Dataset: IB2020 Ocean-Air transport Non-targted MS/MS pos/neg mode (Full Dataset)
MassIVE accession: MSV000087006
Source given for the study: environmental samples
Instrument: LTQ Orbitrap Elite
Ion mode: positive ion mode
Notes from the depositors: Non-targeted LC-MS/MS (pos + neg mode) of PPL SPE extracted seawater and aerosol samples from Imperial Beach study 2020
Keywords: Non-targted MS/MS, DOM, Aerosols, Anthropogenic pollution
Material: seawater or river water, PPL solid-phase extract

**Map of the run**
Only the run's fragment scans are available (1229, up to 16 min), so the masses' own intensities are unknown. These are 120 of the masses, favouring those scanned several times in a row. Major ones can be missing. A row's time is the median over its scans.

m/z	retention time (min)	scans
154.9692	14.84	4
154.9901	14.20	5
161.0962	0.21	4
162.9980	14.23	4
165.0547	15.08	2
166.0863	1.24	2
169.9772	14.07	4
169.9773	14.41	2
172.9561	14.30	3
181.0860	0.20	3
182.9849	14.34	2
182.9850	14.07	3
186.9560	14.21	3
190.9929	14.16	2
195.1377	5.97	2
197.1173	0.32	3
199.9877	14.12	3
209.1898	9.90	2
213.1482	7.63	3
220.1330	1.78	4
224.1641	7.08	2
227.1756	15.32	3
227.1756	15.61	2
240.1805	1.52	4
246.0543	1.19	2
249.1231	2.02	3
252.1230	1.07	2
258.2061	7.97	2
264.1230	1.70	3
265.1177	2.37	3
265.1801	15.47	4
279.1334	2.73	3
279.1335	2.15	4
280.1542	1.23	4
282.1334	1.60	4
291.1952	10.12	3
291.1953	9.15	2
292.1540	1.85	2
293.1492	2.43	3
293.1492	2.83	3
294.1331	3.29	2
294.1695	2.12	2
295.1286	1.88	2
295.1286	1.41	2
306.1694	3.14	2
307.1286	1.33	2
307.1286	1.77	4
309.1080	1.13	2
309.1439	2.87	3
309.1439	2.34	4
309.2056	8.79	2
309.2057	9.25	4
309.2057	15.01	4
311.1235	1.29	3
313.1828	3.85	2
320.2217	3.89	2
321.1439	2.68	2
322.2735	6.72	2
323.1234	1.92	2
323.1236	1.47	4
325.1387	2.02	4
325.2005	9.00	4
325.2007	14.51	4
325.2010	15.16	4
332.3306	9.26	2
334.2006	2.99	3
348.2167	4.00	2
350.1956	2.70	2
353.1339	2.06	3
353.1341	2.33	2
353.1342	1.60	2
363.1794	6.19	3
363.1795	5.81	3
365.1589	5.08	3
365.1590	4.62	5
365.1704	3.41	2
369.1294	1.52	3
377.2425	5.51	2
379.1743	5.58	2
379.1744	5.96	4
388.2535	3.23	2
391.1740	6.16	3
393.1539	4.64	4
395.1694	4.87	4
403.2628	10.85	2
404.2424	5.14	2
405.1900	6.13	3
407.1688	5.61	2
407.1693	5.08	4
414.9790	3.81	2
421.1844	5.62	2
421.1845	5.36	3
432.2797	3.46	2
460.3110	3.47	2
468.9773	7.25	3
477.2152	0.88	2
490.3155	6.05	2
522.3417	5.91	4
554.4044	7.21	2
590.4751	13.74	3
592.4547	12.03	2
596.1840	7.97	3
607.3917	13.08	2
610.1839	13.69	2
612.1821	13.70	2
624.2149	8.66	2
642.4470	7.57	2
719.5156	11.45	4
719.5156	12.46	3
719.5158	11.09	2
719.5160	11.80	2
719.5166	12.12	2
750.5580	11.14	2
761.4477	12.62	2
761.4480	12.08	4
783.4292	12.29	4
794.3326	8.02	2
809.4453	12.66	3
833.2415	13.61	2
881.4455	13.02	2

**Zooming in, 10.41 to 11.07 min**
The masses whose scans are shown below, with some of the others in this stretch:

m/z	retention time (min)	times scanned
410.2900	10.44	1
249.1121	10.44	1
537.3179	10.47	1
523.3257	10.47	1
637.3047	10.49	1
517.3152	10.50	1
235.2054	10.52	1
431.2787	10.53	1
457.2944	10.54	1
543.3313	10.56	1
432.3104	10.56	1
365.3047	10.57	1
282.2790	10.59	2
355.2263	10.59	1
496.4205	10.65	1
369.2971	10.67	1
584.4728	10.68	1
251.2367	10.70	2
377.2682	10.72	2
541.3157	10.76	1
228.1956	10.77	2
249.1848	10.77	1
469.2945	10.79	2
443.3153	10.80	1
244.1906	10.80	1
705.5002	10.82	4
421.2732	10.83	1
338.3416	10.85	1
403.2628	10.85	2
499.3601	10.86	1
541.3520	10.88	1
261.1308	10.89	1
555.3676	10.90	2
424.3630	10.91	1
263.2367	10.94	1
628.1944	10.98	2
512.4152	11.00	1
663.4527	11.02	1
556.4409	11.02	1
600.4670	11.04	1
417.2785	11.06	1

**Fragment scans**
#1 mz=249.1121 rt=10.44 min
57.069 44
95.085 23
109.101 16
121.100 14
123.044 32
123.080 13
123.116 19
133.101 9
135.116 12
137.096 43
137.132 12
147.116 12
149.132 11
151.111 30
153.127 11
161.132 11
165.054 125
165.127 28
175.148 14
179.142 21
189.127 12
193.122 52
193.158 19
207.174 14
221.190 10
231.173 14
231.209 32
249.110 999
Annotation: Ion formula C14H17O4+; adduct and structure open. (p = 0.99).
Assigned peaks: 57.069 C4H9+ | 95.085 C7H11+ | 109.101 C8H13+ | 121.100 C9H13+ | 123.044 C7H7O2+ | 123.080 C8H11O+ | 133.101 C10H13+ | 135.116 C10H15+ | 137.096 C9H13O+ | 147.116 C11H15+ | 149.132 C11H17+ (loss of C3O4) | 151.111 C10H15O+ (loss of C4H2O3) | 161.132 C12H17+ (loss of C2O4) | 165.054 C9H9O3+ (loss of C5H8O) | 165.127 C11H17O+ (loss of C3O3) | 193.122 C12H17O2+ (loss of C2O2) | 249.110 C14H17O4+ (precursor)

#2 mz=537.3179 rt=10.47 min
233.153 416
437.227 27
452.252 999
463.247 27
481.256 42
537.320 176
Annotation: Ion formula probably C31H46NaO6+. (p = 0.73).
Assigned peaks: 233.153 C15H21O2+ | 481.256 C27H38NaO6+ (loss of C4H8) | 537.320 C31H46NaO6+ (precursor)

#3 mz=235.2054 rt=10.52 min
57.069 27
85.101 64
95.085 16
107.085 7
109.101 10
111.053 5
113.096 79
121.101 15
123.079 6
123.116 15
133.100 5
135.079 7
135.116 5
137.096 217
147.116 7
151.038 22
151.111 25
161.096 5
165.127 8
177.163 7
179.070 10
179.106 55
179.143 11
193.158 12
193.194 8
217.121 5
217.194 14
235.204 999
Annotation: Ion formula C16H27O+; adduct and structure open. (p = 0.98).
Assigned peaks: 57.069 C4H9+ | 85.101 C6H13+ | 95.085 C7H11+ | 109.101 C8H13+ | 113.096 C7H13O+ | 121.101 C9H13+ | 123.116 C9H15+ | 137.096 C9H13O+ (loss of C7H14) | 151.111 C10H15O+ (loss of C6H12) | 179.143 C12H19O+ (loss of C4H8) | 193.158 C13H21O+ (loss of C3H6) | 217.194 C16H25+ (loss of H2O) | 235.204 C16H27O+ (precursor)

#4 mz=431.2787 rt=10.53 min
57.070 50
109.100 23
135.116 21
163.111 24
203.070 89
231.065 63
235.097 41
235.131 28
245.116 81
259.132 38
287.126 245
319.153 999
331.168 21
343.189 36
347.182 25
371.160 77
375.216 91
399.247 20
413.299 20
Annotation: Likely formula C26H38O5 ([M+H]+, ion C26H39O5+). (p = 0.84).
Assigned peaks: 57.070 C4H9+ | 203.070 C12H11O3+ | 231.065 C13H11O4+ | 245.116 C15H17O3+ | 287.126 C17H19O4+ | 319.153 C18H23O5+ | 375.216 C22H31O5+ (loss of C4H8)

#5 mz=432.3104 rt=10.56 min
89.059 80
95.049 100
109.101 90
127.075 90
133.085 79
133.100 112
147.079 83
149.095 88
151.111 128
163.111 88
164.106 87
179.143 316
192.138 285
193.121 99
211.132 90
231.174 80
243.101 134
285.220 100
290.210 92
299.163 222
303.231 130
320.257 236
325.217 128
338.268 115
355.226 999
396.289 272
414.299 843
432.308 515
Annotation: Ion formula C26H42NO4+; adduct and structure open. (p = 0.99).
Assigned peaks: 95.049 C6H7O+ | 109.101 C8H13+ | 127.075 C7H11O2+ | 133.100 C10H13+ | 147.079 C10H11O+ | 149.095 C10H13O+ | 151.111 C10H15O+ | 163.111 C11H15O+ | 164.106 C10H14NO+ | 179.143 C12H19O+ | 192.138 C12H18NO+ | 193.121 C12H17O2+ | 211.132 C12H19O3+ | 231.174 C16H23O+ | 285.220 C20H29O+ | 290.210 C18H28NO2+ | 303.231 C20H31O2+ | 320.257 C20H34NO2+ | 338.268 C20H36NO3+ (loss of C6H6O) | 355.226 C23H31O3+ | 396.289 C26H38NO2+ (loss of 2 H2O) | 414.299 C26H40NO3+ (loss of H2O) | 432.308 C26H42NO4+ (precursor)

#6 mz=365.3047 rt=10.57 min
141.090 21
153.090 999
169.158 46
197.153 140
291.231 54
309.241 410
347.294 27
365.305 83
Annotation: Ion formula C23H41O3+; adduct and structure open. (p = 0.94).
Assigned peaks: 153.090 C9H13O2+ | 169.158 C11H21O+ | 197.153 C12H21O2+ | 291.231 C19H31O2+ (loss of C4H10O) | 309.241 C19H33O3+ (loss of C4H8) | 365.305 C23H41O3+ (precursor)

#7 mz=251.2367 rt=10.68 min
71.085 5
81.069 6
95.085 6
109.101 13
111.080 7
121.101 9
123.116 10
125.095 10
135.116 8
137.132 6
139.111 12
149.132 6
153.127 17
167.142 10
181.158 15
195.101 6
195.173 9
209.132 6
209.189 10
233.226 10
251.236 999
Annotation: Likely formula C17H30O ([M+H]+, ion C17H31O+). (p = 0.90).
Assigned peaks: 71.085 C5H11+ | 81.069 C6H9+ | 95.085 C7H11+ | 109.101 C8H13+ | 111.080 C7H11O+ | 121.101 C9H13+ | 123.116 C9H15+ | 125.095 C8H13O+ | 135.116 C10H15+ | 137.132 C10H17+ | 139.111 C9H15O+ | 149.132 C11H17+ | 153.127 C10H17O+ (loss of C7H14) | 167.142 C11H19O+ (loss of C6H12) | 181.158 C12H21O+ (loss of C5H10) | 195.173 C13H23O+ (loss of C4H8) | 209.189 C14H25O+ (loss of C3H6) | 233.226 C17H29+ (loss of H2O) | 251.236 C17H31O+ (precursor)
Possible structures for C17H30O [M+H]+ (probability): 5,5-dimethyl-3-nonylcyclohex-2-en-1-one, CCCCCCCCCC1=CC(=O)CC(C)(C)C1 (0.26) | something else (0.74)

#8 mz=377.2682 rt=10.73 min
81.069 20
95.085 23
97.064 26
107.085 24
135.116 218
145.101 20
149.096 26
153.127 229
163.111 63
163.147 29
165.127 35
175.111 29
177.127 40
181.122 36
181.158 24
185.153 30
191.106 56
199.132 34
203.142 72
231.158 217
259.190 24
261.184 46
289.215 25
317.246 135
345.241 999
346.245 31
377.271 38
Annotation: Ion formula C23H37O4+; adduct and structure open. (p = 0.99).
Assigned peaks: 135.116 C10H15+ | 153.127 C10H17O+ | 163.111 C11H15O+ | 191.106 C12H15O2+ | 203.142 C14H19O+ | 231.158 C12H23O4+ | 261.184 C17H25O2+ | 317.246 C21H33O2+ (loss of C2H4O2) | 345.241 C22H33O3+ (loss of CH4O)

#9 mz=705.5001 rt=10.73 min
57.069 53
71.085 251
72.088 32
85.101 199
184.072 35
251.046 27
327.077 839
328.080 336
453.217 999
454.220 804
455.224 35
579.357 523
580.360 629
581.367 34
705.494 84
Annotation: Likely formula C45H69O4P ([M+H]+, ion C45H70O4P+). (p = 0.72). Class: Organic phosphoric acids and derivatives.
Assigned peaks: 57.069 C4H9+ | 71.085 C5H11+ | 85.101 C6H13+ | 327.077 C18H16O4P+ | 453.217 C27H34O4P+ | 579.357 C36H52O4P+ | 705.494 C45H70O4P+ (precursor)
Possible structures for C45H69O4P [M+H]+ (probability): tris(4-nonylphenyl) phosphate, CCCCCCCCCc1ccc(OP(=O)(Oc2ccc(CCCCCCCCC)cc2)Oc2ccc(CCCCCCCCC)cc2)cc1 (0.09) | tris(2-nonylphenyl) phosphate, CCCCCCCCCc1ccccc1OP(=O)(Oc1ccccc1CCCCCCCCC)Oc1ccccc1CCCCCCCCC (0.08) | tris[2-(7-methyloctyl)phenyl] phosphate, CC(C)CCCCCCc1ccccc1OP(=O)(Oc1ccccc1CCCCCCC(C)C)Oc1ccccc1CCCCCCC(C)C (0.04) | something else (0.79)

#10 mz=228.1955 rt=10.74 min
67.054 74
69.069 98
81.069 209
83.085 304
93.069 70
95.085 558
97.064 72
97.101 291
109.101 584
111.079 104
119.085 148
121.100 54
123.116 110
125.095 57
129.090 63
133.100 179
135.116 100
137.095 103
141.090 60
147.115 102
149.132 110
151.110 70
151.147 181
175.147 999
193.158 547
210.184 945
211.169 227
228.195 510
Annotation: Ion formula C13H26NO2+; adduct and structure open. (p = 1.00). Class: Fatty Acyls.
Assigned peaks: 67.054 C5H7+ | 69.069 C5H9+ | 81.069 C6H9+ | 83.085 C6H11+ | 93.069 C7H9+ | 95.085 C7H11+ | 97.064 C6H9O+ | 97.101 C7H13+ | 109.101 C8H13+ | 111.079 C7H11O+ | 119.085 C9H11+ | 121.100 C9H13+ | 123.116 C9H15+ | 125.095 C8H13O+ | 129.090 C7H13O2+ (loss of C6H13N) | 133.100 C10H13+ | 135.116 C10H15+ | 141.090 C8H13O2+ (loss of C5H13N) | 147.115 C11H15+ | 149.132 C11H17+ | 151.110 C10H15O+ | 151.147 C11H19+ (loss of C2H7NO2) | 175.147 C13H19+ (loss of 2 H2O + NH3) | 193.158 C13H21O+ (loss of H2O + NH3) | 210.184 C13H24NO+ (loss of H2O) | 211.169 C13H23O2+ (loss of NH3) | 228.195 C13H26NO2+ (precursor)

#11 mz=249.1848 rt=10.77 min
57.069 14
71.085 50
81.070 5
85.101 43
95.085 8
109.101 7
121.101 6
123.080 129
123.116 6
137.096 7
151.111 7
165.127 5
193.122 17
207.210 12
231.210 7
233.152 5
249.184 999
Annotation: Ion formula C16H25O2+; adduct and structure open. (p = 0.99).
Assigned peaks: 57.069 C4H9+ | 71.085 C5H11+ | 81.070 C6H9+ | 85.101 C6H13+ | 95.085 C7H11+ | 109.101 C8H13+ | 121.101 C9H13+ | 123.080 C8H11O+ | 123.116 C9H15+ | 137.096 C9H13O+ | 151.111 C10H15O+ (loss of C6H10O) | 165.127 C11H17O+ (loss of C5H8O) | 193.122 C12H17O2+ (loss of C4H8) | 233.152 C15H21O2+ (loss of CH4) | 249.184 C16H25O2+ (precursor)

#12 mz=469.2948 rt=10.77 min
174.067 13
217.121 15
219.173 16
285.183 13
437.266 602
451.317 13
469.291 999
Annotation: Ion formula probably C29H41O5+. This scan alone may not settle the call. (p = 0.70).
Assigned peaks: 437.266 C28H37O4+ (loss of CH4O) | 469.291 C29H41O5+ (precursor)

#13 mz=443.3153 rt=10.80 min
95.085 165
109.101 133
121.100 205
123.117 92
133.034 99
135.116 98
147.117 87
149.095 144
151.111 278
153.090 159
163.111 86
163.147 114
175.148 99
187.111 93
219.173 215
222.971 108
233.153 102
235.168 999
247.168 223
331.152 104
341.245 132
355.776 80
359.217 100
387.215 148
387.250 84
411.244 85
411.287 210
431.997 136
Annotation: Ion formula probably C28H43O4+. (p = 0.81).
Assigned peaks: 95.085 C7H11+ | 109.101 C8H13+ | 121.100 C9H13+ | 123.117 C9H15+ | 135.116 C10H15+ | 147.117 C11H15+ | 149.095 C10H13O+ | 151.111 C10H15O+ | 153.090 C9H13O2+ | 163.111 C11H15O+ | 163.147 C12H19+ | 175.148 C13H19+ | 187.111 C13H15O+ | 219.173 C15H23O+ | 233.153 C15H21O2+ | 235.168 C15H23O2+ | 247.168 C16H23O2+ | 341.245 C23H33O2+ | 387.250 C24H35O4+ (loss of C4H8) | 411.287 C27H39O3+ (loss of CH4O)

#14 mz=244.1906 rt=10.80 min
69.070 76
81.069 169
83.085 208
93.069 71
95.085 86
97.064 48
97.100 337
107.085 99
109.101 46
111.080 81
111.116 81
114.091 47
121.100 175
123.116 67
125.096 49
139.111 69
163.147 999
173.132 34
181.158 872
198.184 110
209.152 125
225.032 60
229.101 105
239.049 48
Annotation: Ion formula C13H26NO3+; adduct and structure open. (p = 1.00).
Assigned peaks: 69.070 C5H9+ | 81.069 C6H9+ | 83.085 C6H11+ | 93.069 C7H9+ | 95.085 C7H11+ | 97.064 C6H9O+ | 97.100 C7H13+ | 107.085 C8H11+ | 109.101 C8H13+ | 111.080 C7H11O+ | 111.116 C8H15+ | 114.091 C6H12NO+ | 121.100 C9H13+ | 123.116 C9H15+ | 125.096 C8H13O+ | 139.111 C9H15O+ | 163.147 C12H19+ | 181.158 C12H21O+ (loss of CH5NO2) | 198.184 C12H24NO+ (loss of CH2O2) | 209.152 C13H21O2+ (loss of H2O + NH3)

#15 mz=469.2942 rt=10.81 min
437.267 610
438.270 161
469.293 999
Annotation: Ion formula probably C29H41O5+. (p = 0.71).
Assigned peaks: 437.267 C28H37O4+ (loss of CH4O) | 469.293 C29H41O5+ (precursor)

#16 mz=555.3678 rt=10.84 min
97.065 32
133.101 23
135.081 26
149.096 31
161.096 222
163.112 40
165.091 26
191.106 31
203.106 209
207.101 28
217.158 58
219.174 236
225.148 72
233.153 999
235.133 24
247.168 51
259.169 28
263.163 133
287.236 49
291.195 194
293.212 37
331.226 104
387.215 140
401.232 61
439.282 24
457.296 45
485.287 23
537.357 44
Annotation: Ion formula C34H51O6+; adduct and structure open. (p = 0.95).
Assigned peaks: 161.096 C11H13O+ | 163.112 C11H15O+ | 203.106 C13H15O2+ | 217.158 C15H21O+ | 219.174 C15H23O+ | 225.148 C13H21O3+ | 233.153 C15H21O2+ | 247.168 C16H23O2+ | 263.163 C16H23O3+ | 287.236 C20H31O+ | 291.195 C18H27O3+ | 331.226 C21H31O3+ | 387.215 C23H31O5+ | 401.232 C24H33O5+ | 537.357 C34H49O5+ (loss of H2O)

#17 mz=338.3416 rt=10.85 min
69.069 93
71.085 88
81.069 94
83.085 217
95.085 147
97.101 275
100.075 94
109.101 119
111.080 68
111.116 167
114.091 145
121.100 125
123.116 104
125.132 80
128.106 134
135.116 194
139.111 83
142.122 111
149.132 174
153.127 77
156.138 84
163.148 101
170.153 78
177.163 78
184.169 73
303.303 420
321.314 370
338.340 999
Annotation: C22H43NO, seen as [M+H]+: FA 22:1 amide. Class: fatty acid amide.
Assigned peaks: 69.069 C5H9+ | 71.085 C5H11+ | 81.069 C6H9+ | 83.085 C6H11+ | 95.085 C7H11+ | 97.101 C7H13+ | 100.075 C5H10NO+ | 109.101 C8H13+ | 111.080 C7H11O+ | 111.116 C8H15+ | 114.091 C6H12NO+ | 121.100 C9H13+ | 123.116 C9H15+ | 125.132 C9H17+ | 128.106 C7H14NO+ | 135.116 C10H15+ | 139.111 C9H15O+ | 142.122 C8H16NO+ | 149.132 C11H17+ | 153.127 C10H17O+ | 156.138 C9H18NO+ | 163.148 C12H19+ | 170.153 C10H20NO+ | 177.163 C13H21+ | 184.169 C11H22NO+ | 303.303 C22H39+ (loss of H2O + NH3) | 321.314 C22H41O+ (loss of NH3) | 338.340 C22H44NO+ (precursor)

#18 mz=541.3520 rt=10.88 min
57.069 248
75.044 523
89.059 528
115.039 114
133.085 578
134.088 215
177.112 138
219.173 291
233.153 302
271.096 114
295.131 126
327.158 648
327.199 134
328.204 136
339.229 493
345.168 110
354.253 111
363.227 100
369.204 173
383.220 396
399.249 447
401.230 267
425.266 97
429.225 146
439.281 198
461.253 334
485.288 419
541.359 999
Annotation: Mass differences fit C4H8 to 485.288. Low-mass fragments fit 133.085 C6H13O3+, 115.039 C5H7O3+, 89.059 C4H9O2+, 75.044 C3H7O2+, 57.069 C4H9+.

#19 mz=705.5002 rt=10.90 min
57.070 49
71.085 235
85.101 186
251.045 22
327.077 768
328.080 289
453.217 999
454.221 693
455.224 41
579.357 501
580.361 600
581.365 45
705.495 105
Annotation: Likely formula C45H69O4P ([M+H]+, ion C45H70O4P+). (p = 0.72). Class: Organic phosphoric acids and derivatives.
Assigned peaks: 57.070 C4H9+ | 71.085 C5H11+ | 85.101 C6H13+ | 327.077 C18H16O4P+ | 453.217 C27H34O4P+ | 579.357 C36H52O4P+ | 705.495 C45H70O4P+ (precursor)
Possible structures for C45H69O4P [M+H]+ (probability): tris(4-nonylphenyl) phosphate, CCCCCCCCCc1ccc(OP(=O)(Oc2ccc(CCCCCCCCC)cc2)Oc2ccc(CCCCCCCCC)cc2)cc1 (0.09) | tris(2-nonylphenyl) phosphate, CCCCCCCCCc1ccccc1OP(=O)(Oc1ccccc1CCCCCCCCC)Oc1ccccc1CCCCCCCCC (0.08) | tris[2-(7-methyloctyl)phenyl] phosphate, CC(C)CCCCCCc1ccccc1OP(=O)(Oc1ccccc1CCCCCCC(C)C)Oc1ccccc1CCCCCCC(C)C (0.04) | something else (0.79)

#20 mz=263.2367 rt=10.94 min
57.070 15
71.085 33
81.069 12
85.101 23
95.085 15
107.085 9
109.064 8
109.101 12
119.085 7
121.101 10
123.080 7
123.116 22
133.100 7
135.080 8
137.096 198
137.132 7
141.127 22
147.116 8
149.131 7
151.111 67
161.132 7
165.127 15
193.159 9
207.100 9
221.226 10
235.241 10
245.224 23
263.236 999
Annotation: Ion formula C18H31O+; adduct and structure open. (p = 0.98).
Assigned peaks: 57.070 C4H9+ | 71.085 C5H11+ | 81.069 C6H9+ | 85.101 C6H13+ | 95.085 C7H11+ | 107.085 C8H11+ | 109.101 C8H13+ | 121.101 C9H13+ | 123.116 C9H15+ | 135.080 C9H11O+ | 137.096 C9H13O+ | 141.127 C9H17O+ | 147.116 C11H15+ | 151.111 C10H15O+ | 165.127 C11H17O+ (loss of C7H14) | 193.159 C13H21O+ (loss of C5H10) | 221.226 C16H29+ (loss of C2H2O) | 235.241 C17H31+ (loss of CO) | 245.224 C18H29+ (loss of H2O) | 263.236 C18H31O+ (precursor)

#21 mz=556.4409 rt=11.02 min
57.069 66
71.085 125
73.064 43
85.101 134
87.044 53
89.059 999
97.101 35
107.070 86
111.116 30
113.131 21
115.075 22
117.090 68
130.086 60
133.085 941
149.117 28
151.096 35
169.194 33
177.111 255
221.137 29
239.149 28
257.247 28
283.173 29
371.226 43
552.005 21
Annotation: Ion formula C28H62NO9+; adduct and structure open. (p = 1.00). Class: Organooxygen compounds.
Assigned peaks: 57.069 C4H9+ | 71.085 C5H11+ | 73.064 C4H9O+ | 85.101 C6H13+ | 87.044 C4H7O2+ | 89.059 C4H9O2+ | 107.070 C4H11O3+ | 117.090 C6H13O2+ | 133.085 C6H13O3+ | 177.111 C8H17O4+ | 371.226 C16H35O9+

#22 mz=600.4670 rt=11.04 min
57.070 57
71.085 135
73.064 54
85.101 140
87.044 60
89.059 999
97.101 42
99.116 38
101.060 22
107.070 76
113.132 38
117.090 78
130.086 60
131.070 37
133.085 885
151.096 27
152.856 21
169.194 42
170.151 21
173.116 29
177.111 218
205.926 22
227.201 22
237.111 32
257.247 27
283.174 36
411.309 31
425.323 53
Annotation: Ion formula C30H66NO10+; adduct and structure open. (p = 1.00). Class: Organooxygen compounds.
Assigned peaks: 57.070 C4H9+ | 71.085 C5H11+ | 73.064 C4H9O+ | 85.101 C6H13+ | 87.044 C4H7O2+ | 89.059 C4H9O2+ | 97.101 C7H13+ | 107.070 C4H11O3+ | 117.090 C6H13O2+ | 133.085 C6H13O3+ | 169.194 C12H25+ | 177.111 C8H17O4+

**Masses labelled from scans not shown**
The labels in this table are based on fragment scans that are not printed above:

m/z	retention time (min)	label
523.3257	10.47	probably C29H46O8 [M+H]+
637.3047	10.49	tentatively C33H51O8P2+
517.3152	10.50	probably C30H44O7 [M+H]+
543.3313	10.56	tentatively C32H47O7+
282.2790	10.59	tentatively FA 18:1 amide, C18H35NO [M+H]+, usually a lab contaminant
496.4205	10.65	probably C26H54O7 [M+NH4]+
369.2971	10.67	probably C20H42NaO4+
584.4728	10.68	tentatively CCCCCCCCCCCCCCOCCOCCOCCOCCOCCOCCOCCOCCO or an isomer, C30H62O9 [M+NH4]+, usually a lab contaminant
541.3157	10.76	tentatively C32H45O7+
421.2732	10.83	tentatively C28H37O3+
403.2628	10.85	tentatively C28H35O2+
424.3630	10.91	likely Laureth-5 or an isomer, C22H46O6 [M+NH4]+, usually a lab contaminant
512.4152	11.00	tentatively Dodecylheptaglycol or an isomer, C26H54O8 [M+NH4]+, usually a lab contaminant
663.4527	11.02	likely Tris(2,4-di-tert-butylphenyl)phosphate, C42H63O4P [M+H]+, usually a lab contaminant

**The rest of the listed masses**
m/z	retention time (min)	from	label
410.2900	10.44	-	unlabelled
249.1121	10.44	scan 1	C14H17O4+
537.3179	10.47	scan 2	tentatively C31H46NaO6+
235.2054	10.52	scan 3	C16H27O+
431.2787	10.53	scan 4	probably C26H38O5 [M+H]+
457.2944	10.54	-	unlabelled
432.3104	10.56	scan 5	C26H42NO4+
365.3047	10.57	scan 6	C23H41O3+
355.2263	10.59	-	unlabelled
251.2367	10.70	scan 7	probably C17H30O [M+H]+
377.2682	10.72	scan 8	C23H37O4+
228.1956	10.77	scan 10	C13H26NO2+
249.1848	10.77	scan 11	C16H25O2+
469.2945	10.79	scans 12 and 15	tentatively C29H41O5+
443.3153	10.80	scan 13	tentatively C28H43O4+
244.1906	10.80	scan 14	C13H26NO3+
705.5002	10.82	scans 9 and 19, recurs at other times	probably C45H69O4P [M+H]+ (perhaps background, or a peak's tail)
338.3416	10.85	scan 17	putatively FA 22:1 amide, C22H43NO [M+H]+, usually a lab contaminant
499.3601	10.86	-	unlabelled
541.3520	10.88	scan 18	unlabelled
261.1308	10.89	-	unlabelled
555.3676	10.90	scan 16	C34H51O6+
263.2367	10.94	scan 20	C18H31O+
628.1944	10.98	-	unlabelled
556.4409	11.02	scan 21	C28H62NO9+
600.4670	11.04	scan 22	C30H66NO10+
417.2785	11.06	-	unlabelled